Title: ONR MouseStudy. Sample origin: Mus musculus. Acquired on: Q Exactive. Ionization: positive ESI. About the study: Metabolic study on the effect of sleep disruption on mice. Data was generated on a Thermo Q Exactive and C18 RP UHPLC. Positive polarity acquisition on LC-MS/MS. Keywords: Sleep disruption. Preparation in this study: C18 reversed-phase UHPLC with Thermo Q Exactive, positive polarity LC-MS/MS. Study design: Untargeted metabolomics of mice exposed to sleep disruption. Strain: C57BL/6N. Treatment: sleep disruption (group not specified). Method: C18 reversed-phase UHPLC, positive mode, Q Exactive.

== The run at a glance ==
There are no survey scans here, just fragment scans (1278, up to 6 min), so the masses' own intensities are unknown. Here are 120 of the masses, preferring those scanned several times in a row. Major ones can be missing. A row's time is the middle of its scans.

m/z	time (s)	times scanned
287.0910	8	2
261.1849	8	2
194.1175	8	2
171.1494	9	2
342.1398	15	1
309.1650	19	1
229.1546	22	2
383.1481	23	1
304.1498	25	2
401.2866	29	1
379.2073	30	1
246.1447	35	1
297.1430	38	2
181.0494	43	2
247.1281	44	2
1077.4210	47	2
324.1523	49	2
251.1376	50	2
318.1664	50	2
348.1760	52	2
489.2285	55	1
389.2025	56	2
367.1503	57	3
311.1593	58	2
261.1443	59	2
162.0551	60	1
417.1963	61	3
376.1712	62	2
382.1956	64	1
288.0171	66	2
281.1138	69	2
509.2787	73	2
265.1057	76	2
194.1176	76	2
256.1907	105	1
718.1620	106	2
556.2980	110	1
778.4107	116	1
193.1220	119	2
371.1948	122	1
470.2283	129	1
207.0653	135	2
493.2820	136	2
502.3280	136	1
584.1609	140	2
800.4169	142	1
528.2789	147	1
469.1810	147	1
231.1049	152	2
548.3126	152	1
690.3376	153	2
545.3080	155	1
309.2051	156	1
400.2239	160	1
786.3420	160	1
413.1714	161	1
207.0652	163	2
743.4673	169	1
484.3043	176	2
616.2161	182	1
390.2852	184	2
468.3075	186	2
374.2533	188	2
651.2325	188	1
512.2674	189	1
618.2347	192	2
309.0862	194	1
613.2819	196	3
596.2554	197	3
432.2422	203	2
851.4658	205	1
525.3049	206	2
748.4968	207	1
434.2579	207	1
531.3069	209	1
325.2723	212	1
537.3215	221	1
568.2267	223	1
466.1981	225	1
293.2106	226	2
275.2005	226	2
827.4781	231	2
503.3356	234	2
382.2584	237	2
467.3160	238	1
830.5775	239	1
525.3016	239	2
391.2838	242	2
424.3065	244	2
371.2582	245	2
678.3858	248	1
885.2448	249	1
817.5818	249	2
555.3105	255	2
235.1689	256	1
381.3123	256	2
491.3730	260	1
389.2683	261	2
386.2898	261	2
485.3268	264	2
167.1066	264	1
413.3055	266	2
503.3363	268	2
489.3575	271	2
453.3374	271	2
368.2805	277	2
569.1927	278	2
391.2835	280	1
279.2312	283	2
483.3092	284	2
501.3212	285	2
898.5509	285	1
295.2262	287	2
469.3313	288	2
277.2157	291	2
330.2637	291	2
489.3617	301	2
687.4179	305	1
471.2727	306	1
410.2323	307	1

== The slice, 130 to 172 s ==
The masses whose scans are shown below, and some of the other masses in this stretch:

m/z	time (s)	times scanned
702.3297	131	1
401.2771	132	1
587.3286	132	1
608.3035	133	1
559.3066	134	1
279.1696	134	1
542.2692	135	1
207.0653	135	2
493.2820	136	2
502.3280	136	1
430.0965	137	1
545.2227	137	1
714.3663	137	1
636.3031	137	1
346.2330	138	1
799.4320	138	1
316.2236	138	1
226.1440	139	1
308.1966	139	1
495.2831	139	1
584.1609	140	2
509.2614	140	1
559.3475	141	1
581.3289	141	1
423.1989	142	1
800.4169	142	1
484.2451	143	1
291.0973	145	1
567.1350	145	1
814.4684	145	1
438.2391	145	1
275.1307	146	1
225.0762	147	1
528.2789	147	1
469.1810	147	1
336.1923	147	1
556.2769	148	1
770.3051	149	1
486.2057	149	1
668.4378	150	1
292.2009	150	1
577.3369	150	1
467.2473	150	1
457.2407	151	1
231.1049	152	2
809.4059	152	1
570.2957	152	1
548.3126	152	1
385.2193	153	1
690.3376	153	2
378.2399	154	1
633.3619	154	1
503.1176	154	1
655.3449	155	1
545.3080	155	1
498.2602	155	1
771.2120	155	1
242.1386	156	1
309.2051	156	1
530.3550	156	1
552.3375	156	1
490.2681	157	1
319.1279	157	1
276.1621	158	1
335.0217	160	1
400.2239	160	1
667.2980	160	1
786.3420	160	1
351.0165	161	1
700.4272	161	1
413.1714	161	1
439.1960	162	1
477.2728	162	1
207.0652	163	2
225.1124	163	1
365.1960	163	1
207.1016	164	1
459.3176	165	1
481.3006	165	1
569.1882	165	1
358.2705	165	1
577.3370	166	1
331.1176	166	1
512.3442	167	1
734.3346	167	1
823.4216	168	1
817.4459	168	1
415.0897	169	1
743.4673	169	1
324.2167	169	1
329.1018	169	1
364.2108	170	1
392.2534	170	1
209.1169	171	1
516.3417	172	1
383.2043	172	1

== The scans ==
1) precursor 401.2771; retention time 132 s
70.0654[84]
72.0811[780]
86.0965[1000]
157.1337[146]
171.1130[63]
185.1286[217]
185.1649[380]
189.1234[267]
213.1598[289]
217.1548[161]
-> Ion C19H37N4O5+, likely [M+H]+ of C19H36N4O5; structure open. Likely class: Polypeptides.
Assigned peaks:
  70.0654 = C4H8N+
  72.0811 = C4H10N+
  86.0965 = C5H12N+
  157.1337 = C8H17N2O+
  171.1130 = C8H15N2O2+
  185.1286 = C9H17N2O2+
  185.1649 = C10H21N2O+
  189.1234 = C8H17N2O3+
  213.1598 = C11H21N2O2+
  217.1548 = C10H21N2O3+

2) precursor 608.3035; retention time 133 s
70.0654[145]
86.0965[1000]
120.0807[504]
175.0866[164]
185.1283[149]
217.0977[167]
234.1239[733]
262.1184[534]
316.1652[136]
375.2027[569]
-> Ion C27H42N7O9+, likely [M+H]+ of C27H41N7O9; structure open. Likely class: Polypeptides.
Assigned peaks:
  70.0654 = C4H8N+
  86.0965 = C5H12N+
  120.0807 = C8H10N+
  175.0866 = C10H11N2O+
  185.1283 = C9H17N2O2+
  217.0977 = C12H13N2O2+
  234.1239 = C12H16N3O2+
  262.1184 = C13H16N3O3+
  316.1652 = C17H22N3O3+

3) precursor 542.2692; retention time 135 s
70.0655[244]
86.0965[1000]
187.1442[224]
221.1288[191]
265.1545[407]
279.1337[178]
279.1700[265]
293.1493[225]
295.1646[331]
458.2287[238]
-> Ion C25H40N3O10+, likely [M+H]+ of C25H39N3O10; structure open. Likely class: Carboxylic acids and derivatives.
Structure candidates for C25H39N3O10 [M+H]+, most likely first:
  CC(C)CC(NC(=O)C(NCC(=O)C(O)C(O)C(O)CO)C(C)O)C(=O)NC(Cc1ccccc1)C(=O)O (in silico) (16%)
  CCC(C)C(NC(=O)C(NCC(=O)C(O)C(O)C(O)CO)C(C)O)C(=O)NC(Cc1ccccc1)C(=O)O (in silico) (3%)
  other (81%)
Assigned peaks:
  70.0655 = C4H8N+
  86.0965 = C5H12N+
  187.1442 = C9H19N2O2+
  221.1288 = C12H17N2O2+
  265.1545 = C14H21N2O3+
  279.1337 = C14H19N2O4+
  279.1700 = C15H23N2O3+
  293.1493 = C15H21N2O4+
  295.1646 = C15H23N2O4+
  458.2287 = C24H32N3O6+

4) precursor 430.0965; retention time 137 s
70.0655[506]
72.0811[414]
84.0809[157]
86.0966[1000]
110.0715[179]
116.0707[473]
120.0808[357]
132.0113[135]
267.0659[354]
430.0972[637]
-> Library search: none. No formula scored well. Small ions: 120.0808 C8H10N+, 116.0707 C5H10NO2+, 86.0966 C5H12N+, 84.0809 C5H10N+, 72.0811 C4H10N+, 70.0655 C4H8N+. Often a marker: 120.0808 (phenylalanine immonium), 86.0966 (leucine or isoleucine immonium), 84.0809 (lysine or pipecolate immonium); isomers are possible.

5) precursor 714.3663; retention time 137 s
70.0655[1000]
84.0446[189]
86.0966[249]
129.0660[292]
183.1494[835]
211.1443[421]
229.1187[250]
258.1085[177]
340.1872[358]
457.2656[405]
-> Ion C31H52N7O12+, likely [M+H]+ of C31H51N7O12; structure open. Likely class: Carboxylic acids and derivatives.
Assigned peaks:
  70.0655 = C4H8N+
  84.0446 = C4H6NO+
  86.0966 = C5H12N+
  129.0660 = C5H9N2O2+
  183.1494 = C10H19N2O+
  211.1443 = C11H19N2O2+

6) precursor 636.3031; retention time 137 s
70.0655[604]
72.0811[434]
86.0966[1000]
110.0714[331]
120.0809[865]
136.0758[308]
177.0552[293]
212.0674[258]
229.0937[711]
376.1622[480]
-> Ion C28H42N7O10+, likely [M+H]+ of C28H41N7O10; structure open.
Assigned peaks:
  70.0655 = C4H8N+
  72.0811 = C4H10N+
  86.0966 = C5H12N+
  110.0714 = C5H8N3+
  120.0809 = C8H10N+
  136.0758 = C8H10NO+
  177.0552 = C10H9O3+
  229.0937 = C8H13N4O4+

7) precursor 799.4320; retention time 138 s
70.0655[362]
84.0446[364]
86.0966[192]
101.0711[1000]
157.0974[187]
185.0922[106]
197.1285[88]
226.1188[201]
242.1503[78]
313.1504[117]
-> Ion C34H59N10O12+, likely [M+H]+ of C34H58N10O12; structure open.
Assigned peaks:
  70.0655 = C4H8N+
  84.0446 = C4H6NO+
  86.0966 = C5H12N+
  101.0711 = C4H9N2O+
  157.0974 = C7H13N2O2+
  185.0922 = C8H13N2O3+
  197.1285 = C10H17N2O2+
  226.1188 = C10H16N3O3+
  242.1503 = C11H20N3O3+

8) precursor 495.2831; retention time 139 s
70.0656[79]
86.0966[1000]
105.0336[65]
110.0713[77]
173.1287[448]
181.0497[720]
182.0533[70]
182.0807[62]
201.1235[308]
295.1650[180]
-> Ion C24H39N4O7+, likely [M+H]+ of C24H38N4O7; structure open. Likely class: Polypeptides.
Structure candidates for C24H38N4O7 [M+H]+, most likely first:
  CCC(C)C(NC(=O)C(N)CO)C(=O)NC(C(=O)NC(Cc1ccc(O)cc1)C(=O)O)C(C)CC (in silico) (6%)
  CCC(C)C(NC(=O)C(N)CO)C(=O)NC(CC(C)C)C(=O)NC(Cc1ccc(O)cc1)C(=O)O (in silico) (4%)
  other (90%)
Assigned peaks:
  70.0656 = C4H8N+
  86.0966 = C5H12N+
  105.0336 = C7H5O+
  110.0713 = C5H8N3+
  173.1287 = C8H17N2O2+
  181.0497 = C9H9O4+
  182.0807 = C9H12NO3+
  201.1235 = C9H17N2O3+
  295.1650 = C15H23N2O4+

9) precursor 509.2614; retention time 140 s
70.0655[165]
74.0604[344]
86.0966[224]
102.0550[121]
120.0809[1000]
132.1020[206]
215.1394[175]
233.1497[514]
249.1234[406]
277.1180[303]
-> Ion C24H37N4O8+, likely [M+H]+ of C24H36N4O8; structure open.
Assigned peaks:
  70.0655 = C4H8N+
  74.0604 = C3H8NO+
  86.0966 = C5H12N+
  102.0550 = C4H8NO2+
  120.0809 = C8H10N+
  132.1020 = C6H14NO2+
  215.1394 = C10H19N2O3+
  233.1497 = C10H21N2O4+
  249.1234 = C13H17N2O3+
  277.1180 = C14H17N2O4+

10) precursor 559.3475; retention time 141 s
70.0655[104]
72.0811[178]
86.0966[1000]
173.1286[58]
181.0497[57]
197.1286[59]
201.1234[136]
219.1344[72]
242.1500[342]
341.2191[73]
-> Ion C25H47N6O8+, likely [M+H]+ of C25H46N6O8; structure open. Likely class: Carboxylic acids and derivatives.
Assigned peaks:
  70.0655 = C4H8N+
  72.0811 = C4H10N+
  86.0966 = C5H12N+
  173.1286 = C8H17N2O2+
  181.0497 = C9H9O4+
  197.1286 = C10H17N2O2+
  201.1234 = C9H17N2O3+
  242.1500 = C11H20N3O3+

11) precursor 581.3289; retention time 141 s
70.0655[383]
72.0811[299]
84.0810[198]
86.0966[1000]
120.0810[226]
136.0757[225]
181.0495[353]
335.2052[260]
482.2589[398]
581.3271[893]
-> Elutes with scan 10, and together they fit one molecule, C25H46N6O8, as [M+H]+ there and [M+Na]+ here. So this ion is probably C25H46N6NaO8+.
Assigned peaks:
  70.0655 = C4H8N+
  72.0811 = C4H10N+
  84.0810 = C5H10N+
  86.0966 = C5H12N+
  120.0810 = C8H10N+
  136.0757 = C8H10NO+
  581.3271 = C25H46N6NaO8+ precursor

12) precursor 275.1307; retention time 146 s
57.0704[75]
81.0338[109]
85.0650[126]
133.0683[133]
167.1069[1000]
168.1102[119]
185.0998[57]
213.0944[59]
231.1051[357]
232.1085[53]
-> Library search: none. Formula candidates: C13H23O4S+ 0.57. Top candidate: [M+H]+ of C13H22O4S. Under C13H23O4S+: fragments: 231.1051 C11H19O3S+, 213.0944 C11H17O2S+, 185.0998 C10H17OS+, 167.1069 C10H15O2+, 133.0683 C6H13OS+, 85.0650 C5H9O+, 81.0338 C5H5O+, 57.0704 C4H9+.

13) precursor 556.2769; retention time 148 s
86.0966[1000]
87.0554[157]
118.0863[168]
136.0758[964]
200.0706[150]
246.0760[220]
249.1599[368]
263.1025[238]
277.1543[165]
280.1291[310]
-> Ion C28H38N5O7+, likely [M+H]+ of C28H37N5O7; structure open. Likely class: Polypeptides.
Structure candidates for C28H37N5O7 [M+H]+, most likely first:
  CCC(C)C(N)C(=O)NC(Cc1ccc(O)cc1)C(=O)NC(CC(N)=O)C(=O)NC(Cc1ccccc1)C(=O)O (in silico) (12%)
  other (88%)
Assigned peaks:
  86.0966 = C5H12N+
  87.0554 = C3H7N2O+
  118.0863 = C5H12NO2+
  136.0758 = C8H10NO+
  200.0706 = C12H10NO2+
  249.1599 = C14H21N2O2+
  263.1025 = C13H15N2O4+
  277.1543 = C15H21N2O3+
  280.1291 = C13H18N3O4+

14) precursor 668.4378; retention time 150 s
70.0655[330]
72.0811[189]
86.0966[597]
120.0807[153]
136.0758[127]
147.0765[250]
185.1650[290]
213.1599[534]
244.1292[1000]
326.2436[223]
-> Ion C32H58N7O8+, likely [M+H]+ of C32H57N7O8; structure open.
Assigned peaks:
  70.0655 = C4H8N+
  72.0811 = C4H10N+
  86.0966 = C5H12N+
  120.0807 = C8H10N+
  136.0758 = C8H10NO+
  147.0765 = C5H11N2O3+
  185.1650 = C10H21N2O+
  213.1599 = C11H21N2O2+
  326.2436 = C17H32N3O3+

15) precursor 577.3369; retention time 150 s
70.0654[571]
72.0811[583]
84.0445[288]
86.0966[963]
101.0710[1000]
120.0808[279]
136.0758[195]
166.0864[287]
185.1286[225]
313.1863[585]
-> Ion C28H45N6O7+, likely [M+H]+ of C28H44N6O7; structure open. Likely class: Carboxylic acids and derivatives.
Structure candidates for C28H44N6O7 [M+H]+, most likely first:
  CCC(C)C(N)C(=O)NC(C)C(=O)NC(CCC(N)=O)C(=O)NC(C(=O)NC(Cc1ccccc1)C(=O)O)C(C)C (in silico) (20%)
  other (80%)
Assigned peaks:
  70.0654 = C4H8N+
  72.0811 = C4H10N+
  84.0445 = C4H6NO+
  86.0966 = C5H12N+
  101.0710 = C4H9N2O+
  120.0808 = C8H10N+
  136.0758 = C8H10NO+
  166.0864 = C9H12NO2+
  185.1286 = C9H17N2O2+
  313.1863 = C14H25N4O4+

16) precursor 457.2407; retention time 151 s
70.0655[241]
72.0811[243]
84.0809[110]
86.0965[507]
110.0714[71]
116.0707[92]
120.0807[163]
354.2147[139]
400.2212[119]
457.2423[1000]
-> Best ion formula, uncertain: C22H34N4NaO5+. Another ion of the same compound would help confirm this.
Assigned peaks:
  70.0655 = C4H8N+
  72.0811 = C4H10N+
  84.0809 = C5H10N+
  86.0965 = C5H12N+
  110.0714 = C5H8N3+
  116.0707 = C5H10NO2+
  120.0807 = C8H10N+
  354.2147 = C19H29N3NaO2+
  457.2423 = C22H34N4NaO5+ precursor

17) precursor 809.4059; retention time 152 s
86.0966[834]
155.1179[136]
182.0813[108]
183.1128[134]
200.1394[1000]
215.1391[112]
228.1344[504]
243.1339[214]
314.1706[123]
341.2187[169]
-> Ion C36H57N8O13+, likely [M+H]+ of C36H56N8O13; structure open. Likely class: Carboxylic acids and derivatives.
Assigned peaks:
  86.0966 = C5H12N+
  155.1179 = C8H15N2O+
  182.0813 = C9H12NO3+
  183.1128 = C9H15N2O2+
  200.1394 = C9H18N3O2+
  215.1391 = C10H19N2O3+
  228.1344 = C10H18N3O3+

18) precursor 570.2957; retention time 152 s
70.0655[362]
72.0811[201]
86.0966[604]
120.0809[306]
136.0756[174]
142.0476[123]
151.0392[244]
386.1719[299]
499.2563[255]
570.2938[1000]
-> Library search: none. No formula scored well. Small ions: 120.0809 C8H10N+, 86.0966 C5H12N+, 72.0811 C4H10N+, 70.0655 C4H8N+. Often a marker: 120.0809 (phenylalanine immonium), 86.0966 (leucine or isoleucine immonium), 70.0655 (proline immonium); isomers are possible.

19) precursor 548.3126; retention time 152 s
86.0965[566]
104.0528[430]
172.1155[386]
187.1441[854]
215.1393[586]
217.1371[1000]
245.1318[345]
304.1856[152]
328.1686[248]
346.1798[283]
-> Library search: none. No formula scored well. Small ions: 86.0965 C5H12N+. Often a marker: 86.0965 (leucine or isoleucine immonium); isomers are possible.

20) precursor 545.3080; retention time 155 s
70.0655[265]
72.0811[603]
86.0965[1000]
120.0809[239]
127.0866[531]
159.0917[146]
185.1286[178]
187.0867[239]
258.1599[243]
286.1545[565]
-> Ion C27H41N6O6+, likely [M+H]+ of C27H40N6O6; structure open. Likely class: Polypeptides.
Assigned peaks:
  70.0655 = C4H8N+
  72.0811 = C4H10N+
  86.0965 = C5H12N+
  120.0809 = C8H10N+
  127.0866 = C6H11N2O+
  159.0917 = C10H11N2+
  185.1286 = C9H17N2O2+
  187.0867 = C11H11N2O+
  258.1599 = C15H20N3O+
  286.1545 = C16H20N3O2+

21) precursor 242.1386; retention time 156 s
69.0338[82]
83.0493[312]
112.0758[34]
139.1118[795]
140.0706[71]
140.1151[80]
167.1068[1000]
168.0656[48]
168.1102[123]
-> The ion is C12H20NO4+. Likely class: Carboxylic acids and derivatives.
Assigned peaks:
  69.0338 = C4H5O+
  83.0493 = C5H7O+
  139.1118 = C9H15O+
  140.0706 = C7H10NO2+
  167.1068 = C10H15O2+
  168.0656 = C8H10NO3+

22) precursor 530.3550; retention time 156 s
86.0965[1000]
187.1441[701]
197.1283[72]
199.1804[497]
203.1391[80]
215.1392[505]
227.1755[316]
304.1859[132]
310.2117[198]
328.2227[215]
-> Ion C25H48N5O7+, likely [M+H]+ of C25H47N5O7; structure open. Likely class: Carboxylic acids and derivatives.
Assigned peaks:
  86.0965 = C5H12N+
  187.1441 = C9H19N2O2+
  197.1283 = C10H17N2O2+
  199.1804 = C11H23N2O+
  203.1391 = C9H19N2O3+
  215.1392 = C10H19N2O3+
  227.1755 = C12H23N2O2+
  304.1859 = C13H26N3O5+
  310.2117 = C16H28N3O3+
  328.2227 = C16H30N3O4+

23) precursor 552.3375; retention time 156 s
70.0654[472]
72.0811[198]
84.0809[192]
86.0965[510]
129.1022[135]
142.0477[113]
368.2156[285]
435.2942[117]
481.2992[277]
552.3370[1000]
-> Appears at about the same time as scan 22, and together they fit one molecule, C25H47N5O7, as [M+H]+ there and [M+Na]+ here. That would make the ion C25H47N5NaO7+.
Assigned peaks:
  70.0654 = C4H8N+
  72.0811 = C4H10N+
  84.0809 = C5H10N+
  86.0965 = C5H12N+
  129.1022 = C6H13N2O+
  142.0477 = C4H9NNaO3+
  552.3370 = C25H47N5NaO7+ precursor

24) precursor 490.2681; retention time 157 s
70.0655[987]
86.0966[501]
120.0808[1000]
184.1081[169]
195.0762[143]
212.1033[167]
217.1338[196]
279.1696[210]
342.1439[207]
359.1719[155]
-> Ion C24H36N5O6+, likely [M+H]+ of C24H35N5O6; structure open.
Structure candidates for C24H35N5O6 [M+H]+, most likely first:
  CC(C)CC(NC(=O)C(Cc1ccccc1)NC(=O)C1CCCN1C(=O)C(N)CC(N)=O)C(=O)O (in silico) (8%)
  CCC(C)C(NC(=O)C(Cc1ccccc1)NC(=O)C1CCCN1C(=O)C(N)CC(N)=O)C(=O)O (in silico) (6%)
  other (86%)
Assigned peaks:
  70.0655 = C4H8N+
  86.0966 = C5H12N+
  120.0808 = C8H10N+
  184.1081 = C8H14N3O2+
  195.0762 = C9H11N2O3+
  212.1033 = C9H14N3O3+
  217.1338 = C13H17N2O+
  279.1696 = C15H23N2O3+
  342.1439 = C18H20N3O4+
  359.1719 = C18H23N4O4+

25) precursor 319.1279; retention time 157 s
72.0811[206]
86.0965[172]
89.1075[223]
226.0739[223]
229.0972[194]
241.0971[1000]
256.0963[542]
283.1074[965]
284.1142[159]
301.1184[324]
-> Ion C16H19N2O5+, likely [M+H]+ of C16H18N2O5; structure open.
Structure candidates for C16H18N2O5 [M+H]+, most likely first:
  C=CC1=C(C)C(=O)NC1(O)C=C1NC(=O)C(CCC(=O)O)=C1C (19%)
  C=CC1=C(C)C(=O)NC1=CC1(O)NC(=O)C(CCC(=O)O)=C1C (8%)
  C=CC1=C(C)C(O)(C=C2NC(=O)C(CCC(=O)O)=C2C)NC1=O (6%)
  other (67%)
Assigned peaks:
  72.0811 = C4H10N+
  86.0965 = C5H12N+
  89.1075 = C4H13N2+
  226.0739 = C13H10N2O2+•
  229.0972 = C13H13N2O2+
  241.0971 = C14H13N2O2+
  256.0963 = C15H14NO3+
  283.1074 = C16H15N2O3+
  284.1142 = C16H16N2O3+•
  301.1184 = C16H17N2O4+

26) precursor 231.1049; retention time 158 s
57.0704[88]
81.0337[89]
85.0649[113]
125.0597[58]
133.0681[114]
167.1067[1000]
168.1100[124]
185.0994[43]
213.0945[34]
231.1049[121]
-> Best ion formula, uncertain: C11H19O3S+.
Assigned peaks:
  57.0704 = C4H9+
  81.0337 = C5H5O+
  85.0649 = C5H9O+
  125.0597 = C7H9O2+
  133.0681 = C6H13OS+
  167.1067 = C10H15O2+
  185.0994 = C10H17OS+
  231.1049 = C11H19O3S+ precursor

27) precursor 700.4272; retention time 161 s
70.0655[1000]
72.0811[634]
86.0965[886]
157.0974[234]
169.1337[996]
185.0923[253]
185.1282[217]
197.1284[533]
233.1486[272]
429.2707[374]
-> Ion C32H58N7O10+, likely [M+H]+ of C32H57N7O10; structure open.
Assigned peaks:
  70.0655 = C4H8N+
  72.0811 = C4H10N+
  86.0965 = C5H12N+
  157.0974 = C7H13N2O2+
  169.1337 = C9H17N2O+
  185.0923 = C8H13N2O3+
  185.1282 = C9H17N2O2+
  197.1284 = C10H17N2O2+

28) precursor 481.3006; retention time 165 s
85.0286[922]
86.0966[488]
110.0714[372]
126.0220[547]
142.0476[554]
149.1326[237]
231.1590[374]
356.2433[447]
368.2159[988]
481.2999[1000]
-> Ion C22H42N4NaO6+, likely [M+Na]+ of C22H42N4O6; structure open. Another ion of the same compound would help confirm this.
Assigned peaks:
  85.0286 = C4H5O2+
  86.0966 = C5H12N+
  110.0714 = C5H8N3+
  142.0476 = C4H9NNaO3+
  149.1326 = C11H17+
  356.2433 = C19H34NO5+
  481.2999 = C22H42N4NaO6+ precursor

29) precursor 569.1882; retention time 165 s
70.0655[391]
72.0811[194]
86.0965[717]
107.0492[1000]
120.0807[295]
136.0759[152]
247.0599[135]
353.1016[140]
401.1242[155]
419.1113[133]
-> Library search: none. No formula scored well. Small ions: 120.0807 C8H10N+, 86.0965 C5H12N+, 72.0811 C4H10N+, 70.0655 C4H8N+. Often a marker: 120.0807 (phenylalanine immonium), 86.0965 (leucine or isoleucine immonium), 70.0655 (proline immonium); isomers are possible.

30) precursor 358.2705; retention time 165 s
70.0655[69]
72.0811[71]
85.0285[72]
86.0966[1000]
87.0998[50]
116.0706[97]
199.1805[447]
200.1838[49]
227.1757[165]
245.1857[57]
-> Ion C18H36N3O4+, likely [M+H]+ of C18H35N3O4; structure open.
Structure candidates for C18H35N3O4 [M+H]+, most likely first:
  Leu-leu-leu, CC(C)CC(N)C(=O)NC(CC(C)C)C(=O)NC(CC(C)C)C(=O)O (15%)
  Ile-Ile-Ile, CCC(C)C(N)C(=O)NC(C(=O)NC(C(=O)O)C(C)CC)C(C)CC (4%)
  other (81%)
Assigned peaks:
  70.0655 = C4H8N+
  72.0811 = C4H10N+
  85.0285 = C4H5O2+
  86.0966 = C5H12N+
  116.0706 = C5H10NO2+
  199.1805 = C11H23N2O+
  227.1757 = C12H23N2O2+
  245.1857 = C12H25N2O3+

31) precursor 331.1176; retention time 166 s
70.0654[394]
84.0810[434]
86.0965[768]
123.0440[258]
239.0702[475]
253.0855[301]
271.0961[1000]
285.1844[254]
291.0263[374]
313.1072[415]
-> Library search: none. No formula scored well. Precursor loses H2O to 313.1072, C2H4O2 to 271.0961. Small ions: 86.0965 C5H12N+, 84.0810 C5H10N+, 70.0654 C4H8N+. Often a marker: 86.0965 (leucine or isoleucine immonium), 84.0810 (lysine or pipecolate immonium), 70.0654 (proline immonium); isomers are possible.

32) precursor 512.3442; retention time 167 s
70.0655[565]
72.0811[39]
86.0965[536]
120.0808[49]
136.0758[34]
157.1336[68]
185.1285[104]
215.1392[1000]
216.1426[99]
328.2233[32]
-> Ion C25H46N5O6+, likely [M+H]+ of C25H45N5O6; structure open. Likely class: Polypeptides.
Assigned peaks:
  70.0655 = C4H8N+
  86.0965 = C5H12N+
  120.0808 = C8H10N+
  157.1336 = C8H17N2O+
  185.1285 = C9H17N2O2+
  215.1392 = C10H19N2O3+

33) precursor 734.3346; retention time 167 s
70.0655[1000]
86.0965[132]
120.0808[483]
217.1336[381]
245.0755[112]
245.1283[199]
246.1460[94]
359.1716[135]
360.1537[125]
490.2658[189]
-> Ion C33H48N7O12+, likely [M+H]+ of C33H47N7O12; structure open. Likely class: Polypeptides.
Assigned peaks:
  70.0655 = C4H8N+
  86.0965 = C5H12N+
  120.0808 = C8H10N+
  217.1336 = C13H17N2O+
  245.1283 = C14H17N2O2+

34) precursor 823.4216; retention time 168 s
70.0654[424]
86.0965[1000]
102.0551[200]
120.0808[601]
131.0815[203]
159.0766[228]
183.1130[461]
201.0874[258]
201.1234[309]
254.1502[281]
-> Best ion formula, uncertain: C37H59N8O13+.
Assigned peaks:
  70.0654 = C4H8N+
  86.0965 = C5H12N+
  102.0551 = C4H8NO2+
  120.0808 = C8H10N+
  131.0815 = C5H11N2O2+
  159.0766 = C6H11N2O3+
  183.1130 = C9H15N2O2+
  201.1234 = C9H17N2O3+
  254.1502 = C12H20N3O3+

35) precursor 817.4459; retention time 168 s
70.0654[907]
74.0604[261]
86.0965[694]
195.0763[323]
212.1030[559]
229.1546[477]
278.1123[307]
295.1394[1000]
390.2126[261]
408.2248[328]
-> Best ion formula, uncertain: C39H61N8O11+.
Assigned peaks:
  70.0654 = C4H8N+
  74.0604 = C3H8NO+
  86.0965 = C5H12N+
  195.0763 = C9H11N2O3+
  212.1030 = C9H14N3O3+
  229.1546 = C11H21N2O3+

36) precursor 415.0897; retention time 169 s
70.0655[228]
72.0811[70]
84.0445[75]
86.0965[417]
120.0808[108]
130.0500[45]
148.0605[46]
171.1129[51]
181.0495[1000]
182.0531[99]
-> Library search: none. No formula scored well. Small ions: 120.0808 C8H10N+, 86.0965 C5H12N+, 84.0445 C4H6NO+, 72.0811 C4H10N+, 70.0655 C4H8N+. Often a marker: 86.0965 (leucine or isoleucine immonium), 70.0655 (proline immonium); isomers are possible.

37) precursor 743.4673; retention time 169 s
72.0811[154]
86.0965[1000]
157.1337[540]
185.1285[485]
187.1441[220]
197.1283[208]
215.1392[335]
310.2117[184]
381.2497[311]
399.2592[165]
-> Ion C34H63N8O10+, likely [M+H]+ of C34H62N8O10; structure open. Likely class: Carboxylic acids and derivatives.
Assigned peaks:
  72.0811 = C4H10N+
  86.0965 = C5H12N+
  157.1337 = C8H17N2O+
  185.1285 = C9H17N2O2+
  187.1441 = C9H19N2O2+
  197.1283 = C10H17N2O2+
  215.1392 = C10H19N2O3+
  310.2117 = C16H28N3O3+

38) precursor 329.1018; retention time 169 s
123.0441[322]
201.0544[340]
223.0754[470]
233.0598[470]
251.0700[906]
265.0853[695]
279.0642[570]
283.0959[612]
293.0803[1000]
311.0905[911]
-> Best formula C18H16O6 as [M+H]+; not identified further.
Assigned peaks:
  123.0441 = C7H7O2+
  201.0544 = C12H9O3+
  223.0754 = C15H11O2+
  233.0598 = C16H9O2+
  251.0700 = C16H11O3+
  265.0853 = C17H13O3+
  279.0642 = C17H11O4+
  283.0959 = C17H15O4+
  293.0803 = C18H13O4+
  311.0905 = C18H15O5+

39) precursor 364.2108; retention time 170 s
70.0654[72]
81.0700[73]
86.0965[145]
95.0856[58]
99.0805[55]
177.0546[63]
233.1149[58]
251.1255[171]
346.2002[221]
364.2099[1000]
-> Ion C18H31NNaO5+, likely [M+Na]+ of C18H31NO5; structure open. A better scan would help confirm this.
Assigned peaks:
  70.0654 = C4H8N+
  81.0700 = C6H9+
  86.0965 = C5H12N+
  95.0856 = C7H11+
  99.0805 = C6H11O+
  177.0546 = C10H9O3+
  233.1149 = C12H18NaO3+
  251.1255 = C12H20NaO4+
  346.2002 = C18H29NNaO4+
  364.2099 = C18H31NNaO5+ precursor

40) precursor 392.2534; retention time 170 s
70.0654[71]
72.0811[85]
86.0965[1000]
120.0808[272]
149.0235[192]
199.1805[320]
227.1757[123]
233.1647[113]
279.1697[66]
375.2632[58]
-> Ion C21H34N3O4+, likely [M+H]+ of C21H33N3O4; structure open.
Structure candidates for C21H33N3O4 [M+H]+, most likely first:
  Ile-Phe-Ile, CCC(C)C(N)C(=O)NC(Cc1ccccc1)C(=O)NC(C(=O)O)C(C)CC (9%)
  Leu-Phe-Ile, CCC(C)C(NC(=O)C(Cc1ccccc1)NC(=O)C(N)CC(C)C)C(=O)O (7%)
  Leu-Phe-Leu, CC(C)CC(N)C(=O)NC(Cc1ccccc1)C(=O)NC(CC(C)C)C(=O)O (5%)
  Ile-Phe-Leu, CCC(C)C(N)C(=O)NC(Cc1ccccc1)C(=O)NC(CC(C)C)C(=O)O (3%)
  other (76%)
Assigned peaks:
  70.0654 = C4H8N+
  72.0811 = C4H10N+
  86.0965 = C5H12N+
  120.0808 = C8H10N+
  149.0235 = C8H5O3+
  199.1805 = C11H23N2O+
  227.1757 = C12H23N2O2+
  233.1647 = C14H21N2O+
  279.1697 = C15H23N2O3+

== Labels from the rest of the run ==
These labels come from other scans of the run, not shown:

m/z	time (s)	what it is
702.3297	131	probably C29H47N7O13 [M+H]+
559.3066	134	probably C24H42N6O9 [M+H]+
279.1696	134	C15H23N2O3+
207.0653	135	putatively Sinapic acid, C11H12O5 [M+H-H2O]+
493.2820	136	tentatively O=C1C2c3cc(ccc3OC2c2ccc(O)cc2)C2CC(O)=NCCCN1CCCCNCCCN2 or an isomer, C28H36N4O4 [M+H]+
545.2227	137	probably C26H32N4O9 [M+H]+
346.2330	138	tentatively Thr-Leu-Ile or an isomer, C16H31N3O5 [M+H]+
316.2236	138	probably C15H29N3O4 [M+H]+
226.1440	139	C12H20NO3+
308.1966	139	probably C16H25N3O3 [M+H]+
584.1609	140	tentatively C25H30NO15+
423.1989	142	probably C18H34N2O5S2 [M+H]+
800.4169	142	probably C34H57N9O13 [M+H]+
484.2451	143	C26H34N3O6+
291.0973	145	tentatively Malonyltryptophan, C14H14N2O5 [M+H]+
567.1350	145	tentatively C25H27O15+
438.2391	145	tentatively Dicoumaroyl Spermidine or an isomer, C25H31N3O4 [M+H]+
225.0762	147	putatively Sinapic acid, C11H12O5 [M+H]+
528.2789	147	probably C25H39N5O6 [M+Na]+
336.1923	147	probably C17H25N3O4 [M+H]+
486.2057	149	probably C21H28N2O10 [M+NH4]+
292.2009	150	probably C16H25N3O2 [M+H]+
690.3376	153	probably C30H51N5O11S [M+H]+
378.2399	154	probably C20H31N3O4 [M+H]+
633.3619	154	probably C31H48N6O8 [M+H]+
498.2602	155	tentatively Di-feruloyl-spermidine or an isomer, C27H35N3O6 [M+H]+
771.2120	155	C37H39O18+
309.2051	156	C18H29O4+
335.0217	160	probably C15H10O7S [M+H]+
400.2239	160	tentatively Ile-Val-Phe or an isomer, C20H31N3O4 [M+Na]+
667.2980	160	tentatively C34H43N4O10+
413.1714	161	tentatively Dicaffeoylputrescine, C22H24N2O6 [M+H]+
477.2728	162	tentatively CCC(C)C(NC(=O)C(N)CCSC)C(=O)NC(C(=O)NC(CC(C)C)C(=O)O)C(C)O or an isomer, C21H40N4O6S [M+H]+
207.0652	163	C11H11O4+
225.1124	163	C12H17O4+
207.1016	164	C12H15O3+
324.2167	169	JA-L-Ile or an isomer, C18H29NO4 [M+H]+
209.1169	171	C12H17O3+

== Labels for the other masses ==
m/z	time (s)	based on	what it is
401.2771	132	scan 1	probably C19H36N4O5 [M+H]+
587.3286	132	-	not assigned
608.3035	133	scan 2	probably C27H41N7O9 [M+H]+
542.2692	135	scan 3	probably C25H39N3O10 [M+H]+
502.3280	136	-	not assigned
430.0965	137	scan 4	not assigned
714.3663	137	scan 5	probably C31H51N7O12 [M+H]+
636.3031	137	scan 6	probably C28H41N7O10 [M+H]+
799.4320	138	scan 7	probably C34H58N10O12 [M+H]+
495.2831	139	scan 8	probably C24H38N4O7 [M+H]+
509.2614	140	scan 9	probably C24H36N4O8 [M+H]+
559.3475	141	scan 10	probably C25H46N6O8 [M+H]+
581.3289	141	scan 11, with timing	probably [M+Na]+ of the molecule that gives 559.3475 (C25H46N6O8)
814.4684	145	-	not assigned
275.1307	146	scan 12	not assigned
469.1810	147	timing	probably [M+H]+ of the molecule that gives 486.2057 (C21H28N2O10)
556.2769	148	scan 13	probably C28H37N5O7 [M+H]+
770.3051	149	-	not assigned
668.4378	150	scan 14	probably C32H57N7O8 [M+H]+
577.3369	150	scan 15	probably C28H44N6O7 [M+H]+
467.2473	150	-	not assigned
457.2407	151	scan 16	tentatively C22H34N4NaO5+
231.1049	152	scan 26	tentatively C11H19O3S+
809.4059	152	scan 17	probably C36H56N8O13 [M+H]+
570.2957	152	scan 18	not assigned
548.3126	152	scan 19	not assigned
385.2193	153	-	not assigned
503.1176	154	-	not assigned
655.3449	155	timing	probably [M+Na]+ of the molecule that gives 633.3619 (C31H48N6O8)
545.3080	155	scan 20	probably C27H40N6O6 [M+H]+
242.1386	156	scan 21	C12H20NO4+
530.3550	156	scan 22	probably C25H47N5O7 [M+H]+
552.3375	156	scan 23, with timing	probably [M+Na]+ of the molecule that gives 530.3550 (C25H47N5O7)
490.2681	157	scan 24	probably C24H35N5O6 [M+H]+
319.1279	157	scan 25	probably C16H18N2O5 [M+H]+
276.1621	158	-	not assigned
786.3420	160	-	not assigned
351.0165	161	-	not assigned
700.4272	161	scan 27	probably C32H57N7O10 [M+H]+
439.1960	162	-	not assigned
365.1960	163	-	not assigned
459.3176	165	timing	probably [M+H]+ of the molecule that gives 481.3006 (C22H42N4O6)
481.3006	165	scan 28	probably C22H42N4O6 [M+Na]+
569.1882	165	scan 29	not assigned
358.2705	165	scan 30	probably C18H35N3O4 [M+H]+
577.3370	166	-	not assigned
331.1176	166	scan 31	not assigned
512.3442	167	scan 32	probably C25H45N5O6 [M+H]+
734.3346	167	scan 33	probably C33H47N7O12 [M+H]+
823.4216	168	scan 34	tentatively C37H59N8O13+
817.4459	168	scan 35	tentatively C39H61N8O11+
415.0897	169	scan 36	not assigned
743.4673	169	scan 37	probably C34H62N8O10 [M+H]+
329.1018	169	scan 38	probably C18H16O6 [M+H]+
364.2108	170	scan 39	probably C18H31NO5 [M+Na]+
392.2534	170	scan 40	probably C21H33N3O4 [M+H]+
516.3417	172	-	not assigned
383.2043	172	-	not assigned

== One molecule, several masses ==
- At 141 s, 2 masses probably come from one molecule, C25H46N6O8: 559.3475 [M+H]+ and 581.3289 [M+Na]+.
- At 149 s, 2 masses probably come from one molecule, C21H28N2O10: 486.2057 [M+NH4]+ and 469.1810 [M+H]+.
- At 154 s, 2 masses probably come from one molecule, C31H48N6O8: 633.3619 [M+H]+ and 655.3449 [M+Na]+.
- At 156 s, 2 masses probably come from one molecule, C25H47N5O7: 530.3550 [M+H]+ and 552.3375 [M+Na]+.
- At 165 s, 2 masses probably come from one molecule, C22H42N4O6: 481.3006 [M+Na]+ and 459.3176 [M+H]+.